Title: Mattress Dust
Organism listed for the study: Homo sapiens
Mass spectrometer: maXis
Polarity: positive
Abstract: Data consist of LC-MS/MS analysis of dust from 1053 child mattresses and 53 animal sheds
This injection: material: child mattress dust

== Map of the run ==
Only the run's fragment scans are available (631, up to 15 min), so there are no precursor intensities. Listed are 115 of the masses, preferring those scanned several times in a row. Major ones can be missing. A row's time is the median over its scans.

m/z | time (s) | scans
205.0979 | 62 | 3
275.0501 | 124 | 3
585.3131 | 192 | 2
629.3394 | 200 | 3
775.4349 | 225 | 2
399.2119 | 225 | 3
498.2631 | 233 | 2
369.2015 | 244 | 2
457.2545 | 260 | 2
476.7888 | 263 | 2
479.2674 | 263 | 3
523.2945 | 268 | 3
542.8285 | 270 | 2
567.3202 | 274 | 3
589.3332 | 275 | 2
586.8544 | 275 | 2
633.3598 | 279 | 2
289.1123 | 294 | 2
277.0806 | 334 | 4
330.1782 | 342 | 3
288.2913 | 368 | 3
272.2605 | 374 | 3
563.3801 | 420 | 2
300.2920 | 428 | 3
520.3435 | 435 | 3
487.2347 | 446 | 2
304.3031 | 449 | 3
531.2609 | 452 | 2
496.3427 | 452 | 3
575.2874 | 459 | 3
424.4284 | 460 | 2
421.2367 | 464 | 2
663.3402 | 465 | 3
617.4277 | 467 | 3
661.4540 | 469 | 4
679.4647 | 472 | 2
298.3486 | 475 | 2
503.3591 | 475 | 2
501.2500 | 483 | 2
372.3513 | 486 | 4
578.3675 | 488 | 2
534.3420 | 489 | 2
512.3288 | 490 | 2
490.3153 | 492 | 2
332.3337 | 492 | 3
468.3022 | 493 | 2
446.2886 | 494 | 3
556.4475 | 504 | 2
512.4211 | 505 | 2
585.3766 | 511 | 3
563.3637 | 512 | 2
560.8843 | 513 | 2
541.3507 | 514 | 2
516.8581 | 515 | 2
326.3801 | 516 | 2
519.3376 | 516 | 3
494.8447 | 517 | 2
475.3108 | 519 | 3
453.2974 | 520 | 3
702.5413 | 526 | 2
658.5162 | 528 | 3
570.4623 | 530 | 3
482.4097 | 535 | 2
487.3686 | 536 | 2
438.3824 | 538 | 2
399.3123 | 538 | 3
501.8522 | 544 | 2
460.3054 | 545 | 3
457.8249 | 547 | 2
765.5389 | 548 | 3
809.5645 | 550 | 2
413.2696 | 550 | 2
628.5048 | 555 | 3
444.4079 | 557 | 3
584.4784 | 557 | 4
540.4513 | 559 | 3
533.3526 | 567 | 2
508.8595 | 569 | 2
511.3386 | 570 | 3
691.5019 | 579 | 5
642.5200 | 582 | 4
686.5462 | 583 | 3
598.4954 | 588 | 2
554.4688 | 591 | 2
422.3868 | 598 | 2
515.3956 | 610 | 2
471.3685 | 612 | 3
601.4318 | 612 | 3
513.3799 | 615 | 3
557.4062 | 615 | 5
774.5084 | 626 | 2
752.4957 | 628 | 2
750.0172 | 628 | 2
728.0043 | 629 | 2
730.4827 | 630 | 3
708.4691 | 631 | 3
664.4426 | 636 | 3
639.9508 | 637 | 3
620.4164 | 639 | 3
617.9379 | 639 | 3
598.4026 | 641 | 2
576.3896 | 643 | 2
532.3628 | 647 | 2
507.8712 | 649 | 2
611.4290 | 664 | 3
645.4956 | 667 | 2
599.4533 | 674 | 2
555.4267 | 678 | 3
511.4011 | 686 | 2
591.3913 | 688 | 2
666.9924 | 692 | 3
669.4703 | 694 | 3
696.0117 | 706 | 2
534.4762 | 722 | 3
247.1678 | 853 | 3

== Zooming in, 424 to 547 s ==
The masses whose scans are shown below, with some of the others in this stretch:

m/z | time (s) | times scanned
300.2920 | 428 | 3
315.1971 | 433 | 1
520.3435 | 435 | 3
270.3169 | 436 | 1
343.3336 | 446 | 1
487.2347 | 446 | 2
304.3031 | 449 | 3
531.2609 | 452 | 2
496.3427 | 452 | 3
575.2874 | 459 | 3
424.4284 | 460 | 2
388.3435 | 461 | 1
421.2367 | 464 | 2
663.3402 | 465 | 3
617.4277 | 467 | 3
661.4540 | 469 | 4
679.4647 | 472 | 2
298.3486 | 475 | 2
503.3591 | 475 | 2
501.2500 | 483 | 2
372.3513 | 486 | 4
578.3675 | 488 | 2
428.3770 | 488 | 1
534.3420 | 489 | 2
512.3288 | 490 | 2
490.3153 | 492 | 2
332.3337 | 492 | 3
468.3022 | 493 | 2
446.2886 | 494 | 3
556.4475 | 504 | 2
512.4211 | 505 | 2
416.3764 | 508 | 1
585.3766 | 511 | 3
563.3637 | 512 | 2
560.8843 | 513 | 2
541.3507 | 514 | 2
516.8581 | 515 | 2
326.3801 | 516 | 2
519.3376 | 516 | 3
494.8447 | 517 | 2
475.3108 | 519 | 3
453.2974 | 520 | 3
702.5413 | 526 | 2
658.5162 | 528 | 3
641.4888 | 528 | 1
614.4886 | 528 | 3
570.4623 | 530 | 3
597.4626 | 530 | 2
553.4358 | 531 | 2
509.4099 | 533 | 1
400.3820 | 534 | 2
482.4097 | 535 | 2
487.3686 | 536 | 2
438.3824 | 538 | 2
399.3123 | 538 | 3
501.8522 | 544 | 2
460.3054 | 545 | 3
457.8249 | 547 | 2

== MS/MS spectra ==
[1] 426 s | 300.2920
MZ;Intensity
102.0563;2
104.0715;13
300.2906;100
Ion formula C18H38NO2+; adduct and structure open. Likely class: Carboxylic acids and derivatives.
Peaks: m/z 102.0563 C4H8NO2+ | m/z 104.0715 C4H10NO2+ | m/z 300.2906 C18H38NO2+ precursor

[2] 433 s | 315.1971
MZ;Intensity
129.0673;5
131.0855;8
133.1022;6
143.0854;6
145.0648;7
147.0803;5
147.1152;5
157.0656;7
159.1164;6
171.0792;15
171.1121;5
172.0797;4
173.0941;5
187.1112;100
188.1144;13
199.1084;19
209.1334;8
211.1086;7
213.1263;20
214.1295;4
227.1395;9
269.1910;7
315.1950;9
Putatively 1,4a-dimethyl-9-oxo-7-propan-2-yl-3,4,10,10a-tetrahydro-2H-phenanthrene-1-carboxylic acid (C20H26O3, [M+H]+): CC(C)c1ccc2c(c1)C(=O)CC1C(C)(C(=O)O)CCCC21C.
Peaks: m/z 131.0855 C10H11+ | m/z 133.1022 C10H13+ | m/z 143.0854 C11H11+ | m/z 145.0648 C10H9O+ | m/z 147.0803 C10H11O+ | m/z 147.1152 C11H15+ | m/z 157.0656 C11H9O+ | m/z 159.1164 C12H15+ | m/z 171.0792 C12H11O+ | m/z 173.0941 C12H13O+ | m/z 187.1112 C13H15O+ | m/z 209.1334 C16H17+ | m/z 213.1263 C15H17O+ | m/z 269.1910 C19H25O+ (loss of CH2O2) | m/z 315.1950 C20H27O3+ precursor

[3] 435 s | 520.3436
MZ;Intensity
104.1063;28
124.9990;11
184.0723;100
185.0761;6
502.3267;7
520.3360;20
Lipid LPC 18:2 (C26H50NO7P, [M+H]+), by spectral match. Double-bond position and branching are not determined.
Peaks: m/z 104.1063 C5H14NO+ | m/z 124.9990 C2H6O4P+ | m/z 184.0723 C5H15NO4P+ | m/z 502.3267 C26H49NO6P+ (loss of H2O) | m/z 520.3360 C26H51NO7P+ precursor

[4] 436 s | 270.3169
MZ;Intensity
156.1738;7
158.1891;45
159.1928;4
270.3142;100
Ion formula C18H40N+; adduct and structure open. Likely class: Organonitrogen compounds. May be an in-source fragment.
Peaks: m/z 156.1738 C10H22N+ | m/z 158.1891 C10H24N+ | m/z 270.3142 C18H40N+ precursor

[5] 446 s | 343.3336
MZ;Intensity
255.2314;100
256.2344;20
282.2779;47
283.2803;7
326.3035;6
Ion C20H43N2O2+, likely [M+H]+ of C20H42N2O2; structure open.
Peaks: m/z 255.2314 C16H31O2+ (loss of C4H12N2) | m/z 282.2779 C18H36NO+ (loss of C2H7NO) | m/z 326.3035 C20H40NO2+ (loss of NH3)
Candidates for C20H42N2O2 [M+H]+, with the chance of each: CCCCCCCCCCCCCCCC(=O)N(CCN)CCO (in silico) 0.13 | N-[2-(2-hydroxyethylamino)ethyl]hexadecanamide, CCCCCCCCCCCCCCCC(=O)NCCNCCO 0.05 | none of these 0.82

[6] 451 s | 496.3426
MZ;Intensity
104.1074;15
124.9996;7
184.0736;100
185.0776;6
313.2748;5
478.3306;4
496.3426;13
Ion formula C24H51NO7P+; adduct and structure open. Likely class: Glycerophospholipids.
Peaks: m/z 104.1074 C5H14NO+ | m/z 124.9996 C2H6O4P+ | m/z 313.2748 C19H37O3+ | m/z 478.3306 C24H49NO6P+ (loss of H2O) | m/z 496.3426 C24H51NO7P+ precursor

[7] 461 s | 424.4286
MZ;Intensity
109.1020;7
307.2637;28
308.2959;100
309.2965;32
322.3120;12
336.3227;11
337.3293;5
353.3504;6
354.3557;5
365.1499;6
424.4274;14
Ion C26H54N3O+, likely [M+H]+ of C26H53N3O; structure open.
Peaks: m/z 109.1020 C8H13+ | m/z 308.2959 C20H38NO+ | m/z 322.3120 C21H40NO+ | m/z 336.3227 C22H42NO+ (loss of C4H12N2) | m/z 353.3504 C22H45N2O+ (loss of C4H9N) | m/z 424.4274 C26H54N3O+ precursor

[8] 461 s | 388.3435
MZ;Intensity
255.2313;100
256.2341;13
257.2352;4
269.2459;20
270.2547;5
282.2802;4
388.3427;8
Ion formula C22H46NO4+; adduct and structure open.
Peaks: m/z 255.2313 C16H31O2+ | m/z 269.2459 C17H33O2+ | m/z 282.2802 C18H36NO+ | m/z 388.3427 C22H46NO4+ precursor

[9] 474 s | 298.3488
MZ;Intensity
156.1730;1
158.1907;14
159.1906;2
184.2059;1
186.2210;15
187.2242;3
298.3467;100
Ion formula C20H44N+; adduct and structure open. Likely class: Organonitrogen compounds.
Peaks: m/z 156.1730 C10H22N+ | m/z 158.1907 C10H24N+ | m/z 184.2059 C12H26N+ | m/z 186.2210 C12H28N+ | m/z 298.3467 C20H44N+ precursor

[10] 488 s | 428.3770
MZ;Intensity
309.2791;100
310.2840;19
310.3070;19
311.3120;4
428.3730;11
Ion formula C25H50NO4+; adduct and structure open.
Peaks: m/z 309.2791 C20H37O2+ | m/z 310.3070 C20H40NO+ | m/z 428.3730 C25H50NO4+ precursor
Candidates for C25H50NO4 [M]+, with the chance of each: CCCCCCCCC=CCCCCCCCC(=O)OCC[N+](C)(CCO)CCO 0.19 | none of these 0.81

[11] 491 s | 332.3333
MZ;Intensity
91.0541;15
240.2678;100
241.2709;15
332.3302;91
Benzyl-dimethyl-tetradecylammonium, CCCCCCCCCCCCCC[N+](C)(C)Cc1ccccc1 or a close isomer (C23H42N, [M]+). Likely class: Benzene and substituted derivatives.
Peaks: m/z 91.0541 C7H7+ | m/z 240.2678 C16H34N+ (loss of C7H8) | m/z 332.3302 C23H42N+ precursor

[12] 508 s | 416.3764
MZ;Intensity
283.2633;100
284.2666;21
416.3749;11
Ion formula probably C24H50NO4+.
Peaks: m/z 283.2633 C18H35O2+ | m/z 416.3749 C24H50NO4+ precursor

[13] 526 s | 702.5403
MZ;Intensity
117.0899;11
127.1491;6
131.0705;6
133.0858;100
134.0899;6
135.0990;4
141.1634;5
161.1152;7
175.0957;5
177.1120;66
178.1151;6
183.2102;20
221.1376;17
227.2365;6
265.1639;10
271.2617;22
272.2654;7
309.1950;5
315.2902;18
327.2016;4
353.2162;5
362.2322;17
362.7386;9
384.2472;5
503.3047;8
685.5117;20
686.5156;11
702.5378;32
Tentatively CCCCCCCCCCCCCOCCOCCOCCOCCOCCOCCOCCOCCOCCOCCOCCO or a related isomer (C35H72O12, [M+NH4]+).
Peaks: m/z 117.0899 C6H13O2+ | m/z 127.1491 C9H19+ | m/z 131.0705 C6H11O3+ | m/z 133.0858 C6H13O3+ | m/z 141.1634 C10H21+ | m/z 175.0957 C8H15O4+ | m/z 183.2102 C13H27+ | m/z 221.1376 C10H21O5+ | m/z 227.2365 C15H31O+ | m/z 265.1639 C12H25O6+ | m/z 271.2617 C17H35O2+ | m/z 315.2902 C19H39O3+ | m/z 327.2016 C14H31O8+ | m/z 353.2162 C16H33O8+ | m/z 362.2322 C21H32NO4+ | m/z 503.3047 C22H47O12+ | m/z 685.5117 C35H73O12+ (loss of NH3) | m/z 702.5378 C35H76NO12+ precursor
Candidates for C35H72O12 [M+NH4]+, with the chance of each: CCCCCCCCCCCCCOCCOCCOCCOCCOCCOCCOCCOCCOCCOCCOCCO 0.41 | CC(C)CCCCCCCCCCOCCOCCOCCOCCOCCOCCOCCOCCOCCOCCOCCO 0.07 | none of these 0.52

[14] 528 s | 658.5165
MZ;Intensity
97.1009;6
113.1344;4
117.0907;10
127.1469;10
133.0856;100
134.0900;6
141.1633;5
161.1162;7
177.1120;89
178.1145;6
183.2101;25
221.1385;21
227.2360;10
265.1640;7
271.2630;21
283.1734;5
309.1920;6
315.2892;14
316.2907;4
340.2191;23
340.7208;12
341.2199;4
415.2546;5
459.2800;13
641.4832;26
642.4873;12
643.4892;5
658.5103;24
Tentatively C13-Alcohol-10-ethoxylate, CCCCCCCCCCCCCOCCOCCOCCOCCOCCOCCOCCOCCOCCOCCO or a related isomer (C33H68O11, [M+NH4]+). Likely class: Organooxygen compounds.
Peaks: m/z 97.1009 C7H13+ | m/z 117.0907 C6H13O2+ | m/z 127.1469 C9H19+ | m/z 133.0856 C6H13O3+ | m/z 141.1633 C10H21+ | m/z 161.1162 C8H17O3+ | m/z 183.2101 C13H27+ | m/z 221.1385 C10H21O5+ | m/z 227.2360 C15H31O+ | m/z 265.1640 C12H25O6+ | m/z 271.2630 C17H35O2+ | m/z 283.1734 C12H27O7+ | m/z 309.1920 C14H29O7+ | m/z 315.2892 C19H39O3+ | m/z 415.2546 C18H39O10+ | m/z 459.2800 C20H43O11+ | m/z 641.4832 C33H69O11+ (loss of NH3) | m/z 658.5103 C33H72NO11+ precursor
Candidates for C33H68O11 [M+NH4]+, with the chance of each: C13-Alcohol-10-ethoxylate, CCCCCCCCCCCCCOCCOCCOCCOCCOCCOCCOCCOCCOCCOCCO 0.41 | CC(C)CCCCCCCCCCOCCOCCOCCOCCOCCOCCOCCOCCOCCOCCO 0.04 | none of these 0.55

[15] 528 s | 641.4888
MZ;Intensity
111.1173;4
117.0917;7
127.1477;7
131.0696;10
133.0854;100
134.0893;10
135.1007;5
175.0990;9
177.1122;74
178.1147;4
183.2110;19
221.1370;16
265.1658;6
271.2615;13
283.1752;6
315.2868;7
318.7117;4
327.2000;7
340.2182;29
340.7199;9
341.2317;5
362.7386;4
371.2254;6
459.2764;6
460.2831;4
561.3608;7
Elutes with scan 14, and together they fit one molecule, C33H68O11, as [M+NH4]+ there and [M+H]+ here. The ion is then C33H69O11+.
Peaks: m/z 111.1173 C8H15+ | m/z 117.0917 C6H13O2+ | m/z 127.1477 C9H19+ | m/z 131.0696 C6H11O3+ | m/z 133.0854 C6H13O3+ | m/z 135.1007 C6H15O3+ | m/z 183.2110 C13H27+ | m/z 221.1370 C10H21O5+ | m/z 265.1658 C12H25O6+ | m/z 271.2615 C17H35O2+ | m/z 283.1752 C12H27O7+ | m/z 315.2868 C19H39O3+ | m/z 327.2000 C14H31O8+ | m/z 341.2317 C19H33O5+ | m/z 371.2254 C16H35O9+ | m/z 459.2764 C20H43O11+
Candidates for C33H68O11 [M+H]+, with the chance of each: C13-Alcohol-10-ethoxylate, CCCCCCCCCCCCCOCCOCCOCCOCCOCCOCCOCCOCCOCCOCCO 0.17 | CC(C)CCCCCCCCCCOCCOCCOCCOCCOCCOCCOCCOCCOCCOCCO 0.05 | none of these 0.78

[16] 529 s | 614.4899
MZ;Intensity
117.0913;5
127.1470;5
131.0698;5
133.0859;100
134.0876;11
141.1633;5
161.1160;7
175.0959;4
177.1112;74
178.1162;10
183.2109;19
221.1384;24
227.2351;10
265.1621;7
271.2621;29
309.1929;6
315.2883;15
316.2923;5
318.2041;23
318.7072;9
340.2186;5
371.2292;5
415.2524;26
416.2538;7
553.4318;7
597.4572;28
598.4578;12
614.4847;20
Ion formula C31H68NO10+; adduct and structure open. This scan alone may not settle the call.
Peaks: m/z 117.0913 C6H13O2+ | m/z 127.1470 C9H19+ | m/z 131.0698 C6H11O3+ | m/z 133.0859 C6H13O3+ | m/z 141.1633 C10H21+ | m/z 161.1160 C8H17O3+ | m/z 175.0959 C8H15O4+ | m/z 183.2109 C13H27+ | m/z 221.1384 C10H21O5+ | m/z 227.2351 C15H31O+ | m/z 265.1621 C12H25O6+ | m/z 271.2621 C17H35O2+ | m/z 315.2883 C19H39O3+ | m/z 318.2041 C19H28NO3+ | m/z 371.2292 C16H35O9+ | m/z 415.2524 C18H39O10+ | m/z 553.4318 C29H61O9+ (loss of C2H7NO) | m/z 597.4572 C31H65O10+ (loss of NH3) | m/z 614.4847 C31H68NO10+ precursor

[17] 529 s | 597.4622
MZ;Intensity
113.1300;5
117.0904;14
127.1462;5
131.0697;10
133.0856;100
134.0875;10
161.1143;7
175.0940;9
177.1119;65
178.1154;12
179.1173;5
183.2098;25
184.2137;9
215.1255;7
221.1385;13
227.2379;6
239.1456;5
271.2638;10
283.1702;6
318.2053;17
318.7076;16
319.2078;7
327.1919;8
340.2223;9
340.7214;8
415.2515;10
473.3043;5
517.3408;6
Ion C31H65O10+, likely [M+H]+ of C31H64O10; structure open.
Peaks: m/z 117.0904 C6H13O2+ | m/z 127.1462 C9H19+ | m/z 131.0697 C6H11O3+ | m/z 133.0856 C6H13O3+ | m/z 183.2098 C13H27+ | m/z 215.1255 C11H19O4+ | m/z 221.1385 C10H21O5+ | m/z 227.2379 C15H31O+ | m/z 239.1456 C17H19O+ | m/z 271.2638 C17H35O2+ | m/z 283.1702 C19H23O2+ | m/z 415.2515 C18H39O10+
Candidates for C31H64O10 [M+H]+, with the chance of each: CCCCCCCCCCCCCOCCOCCOCCOCCOCCOCCOCCOCCOCCO 0.44 | CC(C)CCCCCCCCCCOCCOCCOCCOCCOCCOCCOCCOCCOCCO 0.06 | CCCCCCCCCCC(C)COCCOCCOCCOCCOCCOCCOCCOCCOCCO 0.03 | CCC(C)CCCCCCCCCOCCOCCOCCOCCOCCOCCOCCOCCOCCO (in silico) 0.03 | none of these 0.44

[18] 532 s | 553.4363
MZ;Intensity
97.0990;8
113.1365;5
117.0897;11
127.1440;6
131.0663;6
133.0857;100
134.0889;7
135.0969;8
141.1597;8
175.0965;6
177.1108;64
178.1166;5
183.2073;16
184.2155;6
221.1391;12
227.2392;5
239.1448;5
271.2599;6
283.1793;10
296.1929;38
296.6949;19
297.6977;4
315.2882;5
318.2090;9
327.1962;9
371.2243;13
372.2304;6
Ion formula C29H61O9+; adduct and structure open. Another ion of the same compound would help confirm this.
Peaks: m/z 117.0897 C6H13O2+ | m/z 133.0857 C6H13O3+ | m/z 175.0965 C8H15O4+ | m/z 221.1391 C10H21O5+ | m/z 227.2392 C15H31O+ | m/z 239.1448 C17H19O+ | m/z 271.2599 C17H35O2+ | m/z 315.2882 C19H39O3+ | m/z 371.2243 C16H35O9+

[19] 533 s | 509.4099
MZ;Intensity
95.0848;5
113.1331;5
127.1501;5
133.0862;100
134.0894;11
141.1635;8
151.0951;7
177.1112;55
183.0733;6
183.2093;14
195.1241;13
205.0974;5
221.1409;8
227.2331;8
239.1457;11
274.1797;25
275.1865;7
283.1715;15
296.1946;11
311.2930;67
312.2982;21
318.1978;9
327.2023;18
Ion C27H57O8+, likely [M+H]+ of C27H56O8; structure open.
Peaks: m/z 95.0848 C7H11+ | m/z 113.1331 C8H17+ | m/z 141.1635 C10H21+ | m/z 151.0951 C6H15O4+ | m/z 183.2093 C13H27+ | m/z 195.1241 C8H19O5+ | m/z 275.1865 C14H27O5+ | m/z 327.2023 C14H31O8+
Candidates for C27H56O8 [M+H]+, with the chance of each: CCCCCCCCCCCCCOCCOCCOCCOCCOCCOCCOCCO 0.10 | CC(C)CCCCCCCCCCOCCOCCOCCOCCOCCOCCOCCO 0.03 | none of these 0.87

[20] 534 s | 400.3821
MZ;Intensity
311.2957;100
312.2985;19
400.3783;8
Tentatively 2-hydroxyethyl-dimethyl-(2-octadecanoyloxyethyl)azanium, CCCCCCCCCCCCCCCCCC(=O)OCC[N+](C)(C)CCO or a related isomer (C24H50NO3, [M]+).
Peaks: m/z 311.2957 C20H39O2+ (loss of C4H11NO) | m/z 400.3783 C24H50NO3+ precursor

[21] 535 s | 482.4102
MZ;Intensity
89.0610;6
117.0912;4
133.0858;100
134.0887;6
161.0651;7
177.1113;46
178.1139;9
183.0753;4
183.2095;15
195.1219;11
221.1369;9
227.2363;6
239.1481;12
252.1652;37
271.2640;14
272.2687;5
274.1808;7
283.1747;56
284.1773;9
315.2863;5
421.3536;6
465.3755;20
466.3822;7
Ion C25H56NO7+, likely [M+NH4]+ of C25H52O7; structure open.
Peaks: m/z 117.0912 C6H13O2+ | m/z 183.2095 C13H27+ | m/z 195.1219 C8H19O5+ | m/z 227.2363 C15H31O+ | m/z 239.1481 C10H23O6+ | m/z 283.1747 C12H27O7+ | m/z 421.3536 C23H49O6+ (loss of C2H7NO) | m/z 465.3755 C25H53O7+ (loss of NH3)
Candidates for C25H52O7 [M+NH4]+, with the chance of each: CCCCCCCCCCCCCOCCOCCOCCOCCOCCOCCO 0.24 | CCCCCCCCCCCC(C)OCCOCCOCCOCCOCCOCCO (in silico) 0.08 | none of these 0.68

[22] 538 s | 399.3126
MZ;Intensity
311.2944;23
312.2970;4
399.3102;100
Ion formula probably C21H44NaO5+. Another ion of the same compound would help confirm this.
Peaks: m/z 311.2944 C20H39O2+ | m/z 399.3102 C21H44NaO5+ precursor

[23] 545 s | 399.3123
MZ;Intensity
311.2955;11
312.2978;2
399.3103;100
Tentatively 2-[2-[2-(2-tridecan-7-yloxyethoxy)ethoxy]ethoxy]ethanol, CCCCCCC(CCCCCC)OCCOCCOCCOCCO or a related isomer (C21H44O5, [M+Na]+). Likely class: Organooxygen compounds. Another ion of the same compound would help confirm this.
Peaks: m/z 311.2955 C20H39O2+ | m/z 399.3103 C21H44NaO5+ precursor

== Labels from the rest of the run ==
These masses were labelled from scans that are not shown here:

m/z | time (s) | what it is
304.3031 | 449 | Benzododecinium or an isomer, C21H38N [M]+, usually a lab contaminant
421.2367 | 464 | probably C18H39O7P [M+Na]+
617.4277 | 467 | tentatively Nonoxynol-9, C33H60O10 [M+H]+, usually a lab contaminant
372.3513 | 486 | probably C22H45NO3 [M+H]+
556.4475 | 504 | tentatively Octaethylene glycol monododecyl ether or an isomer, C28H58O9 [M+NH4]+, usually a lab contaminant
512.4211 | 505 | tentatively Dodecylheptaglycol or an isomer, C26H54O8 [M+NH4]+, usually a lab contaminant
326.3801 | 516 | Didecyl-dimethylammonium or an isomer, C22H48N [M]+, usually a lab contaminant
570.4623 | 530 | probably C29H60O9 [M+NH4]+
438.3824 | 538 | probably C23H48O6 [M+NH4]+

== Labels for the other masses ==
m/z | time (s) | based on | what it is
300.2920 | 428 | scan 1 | C18H38NO2+
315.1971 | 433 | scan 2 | putatively 1,4a-dimethyl-9-oxo-7-propan-2-yl-3,4,10,10a-tetrahydro-2H-phenanthrene-1-carboxylic acid, C20H26O3 [M+H]+
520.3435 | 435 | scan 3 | putatively LPC 18:2, C26H50NO7P [M+H]+
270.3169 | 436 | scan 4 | C18H40N+
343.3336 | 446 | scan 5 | probably C20H42N2O2 [M+H]+
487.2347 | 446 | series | likely a PEG-type polymer or detergent, in a series with steps of C2H4O
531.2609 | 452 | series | likely a PEG-type polymer or detergent, in a series with steps of C2H4O
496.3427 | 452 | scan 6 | C24H51NO7P+
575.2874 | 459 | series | likely a PEG-type polymer or detergent, in a series with steps of C2H4O
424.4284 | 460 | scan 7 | probably C26H53N3O [M+H]+
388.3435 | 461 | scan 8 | C22H46NO4+
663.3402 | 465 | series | likely a PEG-type polymer or detergent, in a series with steps of C2H4O
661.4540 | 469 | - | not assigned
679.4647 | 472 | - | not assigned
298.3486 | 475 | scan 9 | C20H44N+
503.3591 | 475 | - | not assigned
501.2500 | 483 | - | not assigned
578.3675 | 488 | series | likely a PEG-type polymer or detergent, in a series with steps of C2H4O
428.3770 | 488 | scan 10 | C25H50NO4+
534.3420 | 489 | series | likely a PEG-type polymer or detergent, in a series with steps of C2H4O
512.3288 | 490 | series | likely a PEG-type polymer or detergent, in a series with steps of C2H4O
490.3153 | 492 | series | likely a PEG-type polymer or detergent, in a series with steps of C2H4O
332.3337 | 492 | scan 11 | Benzyl-dimethyl-tetradecylammonium or an isomer, C23H42N [M]+, usually a lab contaminant
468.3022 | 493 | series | likely a PEG-type polymer or detergent, in a series with steps of C2H4O
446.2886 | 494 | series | likely a PEG-type polymer or detergent, in a series with steps of C2H4O
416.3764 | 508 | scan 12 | tentatively C24H50NO4+
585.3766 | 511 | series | likely a PEG-type polymer or detergent, in a series with steps of C2H4O
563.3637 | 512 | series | likely a PEG-type polymer or detergent, in a series with steps of C2H4O
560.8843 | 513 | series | likely a PEG-type polymer or detergent, in a series with steps of C2H4O
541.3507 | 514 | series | likely a PEG-type polymer or detergent, in a series with steps of C2H4O
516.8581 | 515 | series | likely a PEG-type polymer or detergent, in a series with steps of C2H4O
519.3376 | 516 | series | likely a PEG-type polymer or detergent, in a series with steps of C2H4O
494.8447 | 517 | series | likely a PEG-type polymer or detergent, in a series with steps of C2H4O
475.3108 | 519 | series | likely a PEG-type polymer or detergent, in a series with steps of C2H4O
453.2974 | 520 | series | likely a PEG-type polymer or detergent, in a series with steps of C2H4O
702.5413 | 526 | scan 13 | tentatively CCCCCCCCCCCCCOCCOCCOCCOCCOCCOCCOCCOCCOCCOCCOCCO or an isomer, C35H72O12 [M+NH4]+, usually a lab contaminant
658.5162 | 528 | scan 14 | tentatively C13-Alcohol-10-ethoxylate or an isomer, C33H68O11 [M+NH4]+, usually a lab contaminant
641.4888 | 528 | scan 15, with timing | probably [M+H]+ of the molecule that gives 658.5162 (tentatively C13-Alcohol-10-ethoxylate or an isomer), usually a lab contaminant
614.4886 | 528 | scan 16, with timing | probably [M+NH4]+ of the molecule that gives 597.4626 (C31H64O10)
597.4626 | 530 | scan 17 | probably C31H64O10 [M+H]+
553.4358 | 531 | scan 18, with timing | probably [M+H]+ of the molecule that gives 570.4623 (C29H60O9)
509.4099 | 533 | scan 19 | probably C27H56O8 [M+H]+
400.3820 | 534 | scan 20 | tentatively 2-hydroxyethyl-dimethyl-(2-octadecanoyloxyethyl)azanium or an isomer, C24H50NO3 [M]+, usually a lab contaminant
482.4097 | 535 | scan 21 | probably C25H52O7 [M+NH4]+
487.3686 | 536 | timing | probably [M+Na]+ of the molecule that gives 482.4097 (C25H52O7)
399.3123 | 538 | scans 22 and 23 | tentatively 2-[2-[2-(2-tridecan-7-yloxyethoxy)ethoxy]ethoxy]ethanol or an isomer, C21H44O5 [M+Na]+, usually a lab contaminant
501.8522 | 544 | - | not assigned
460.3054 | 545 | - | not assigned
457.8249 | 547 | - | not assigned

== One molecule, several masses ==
- At 528 s, 2 masses probably come from one molecule, tentatively C13-Alcohol-10-ethoxylate or an isomer (C33H68O11), usually a lab contaminant: 658.5162 [M+NH4]+ and 641.4888 [M+H]+.
- At 530 s, 2 masses probably come from one molecule, C29H60O9: 570.4623 [M+NH4]+ and 553.4358 [M+H]+.
- At 530 s, 2 masses probably come from one molecule, C31H64O10: 597.4626 [M+H]+ and 614.4886 [M+NH4]+.
- At 535 s, 2 masses probably come from one molecule, C25H52O7: 482.4097 [M+NH4]+ and 487.3686 [M+Na]+.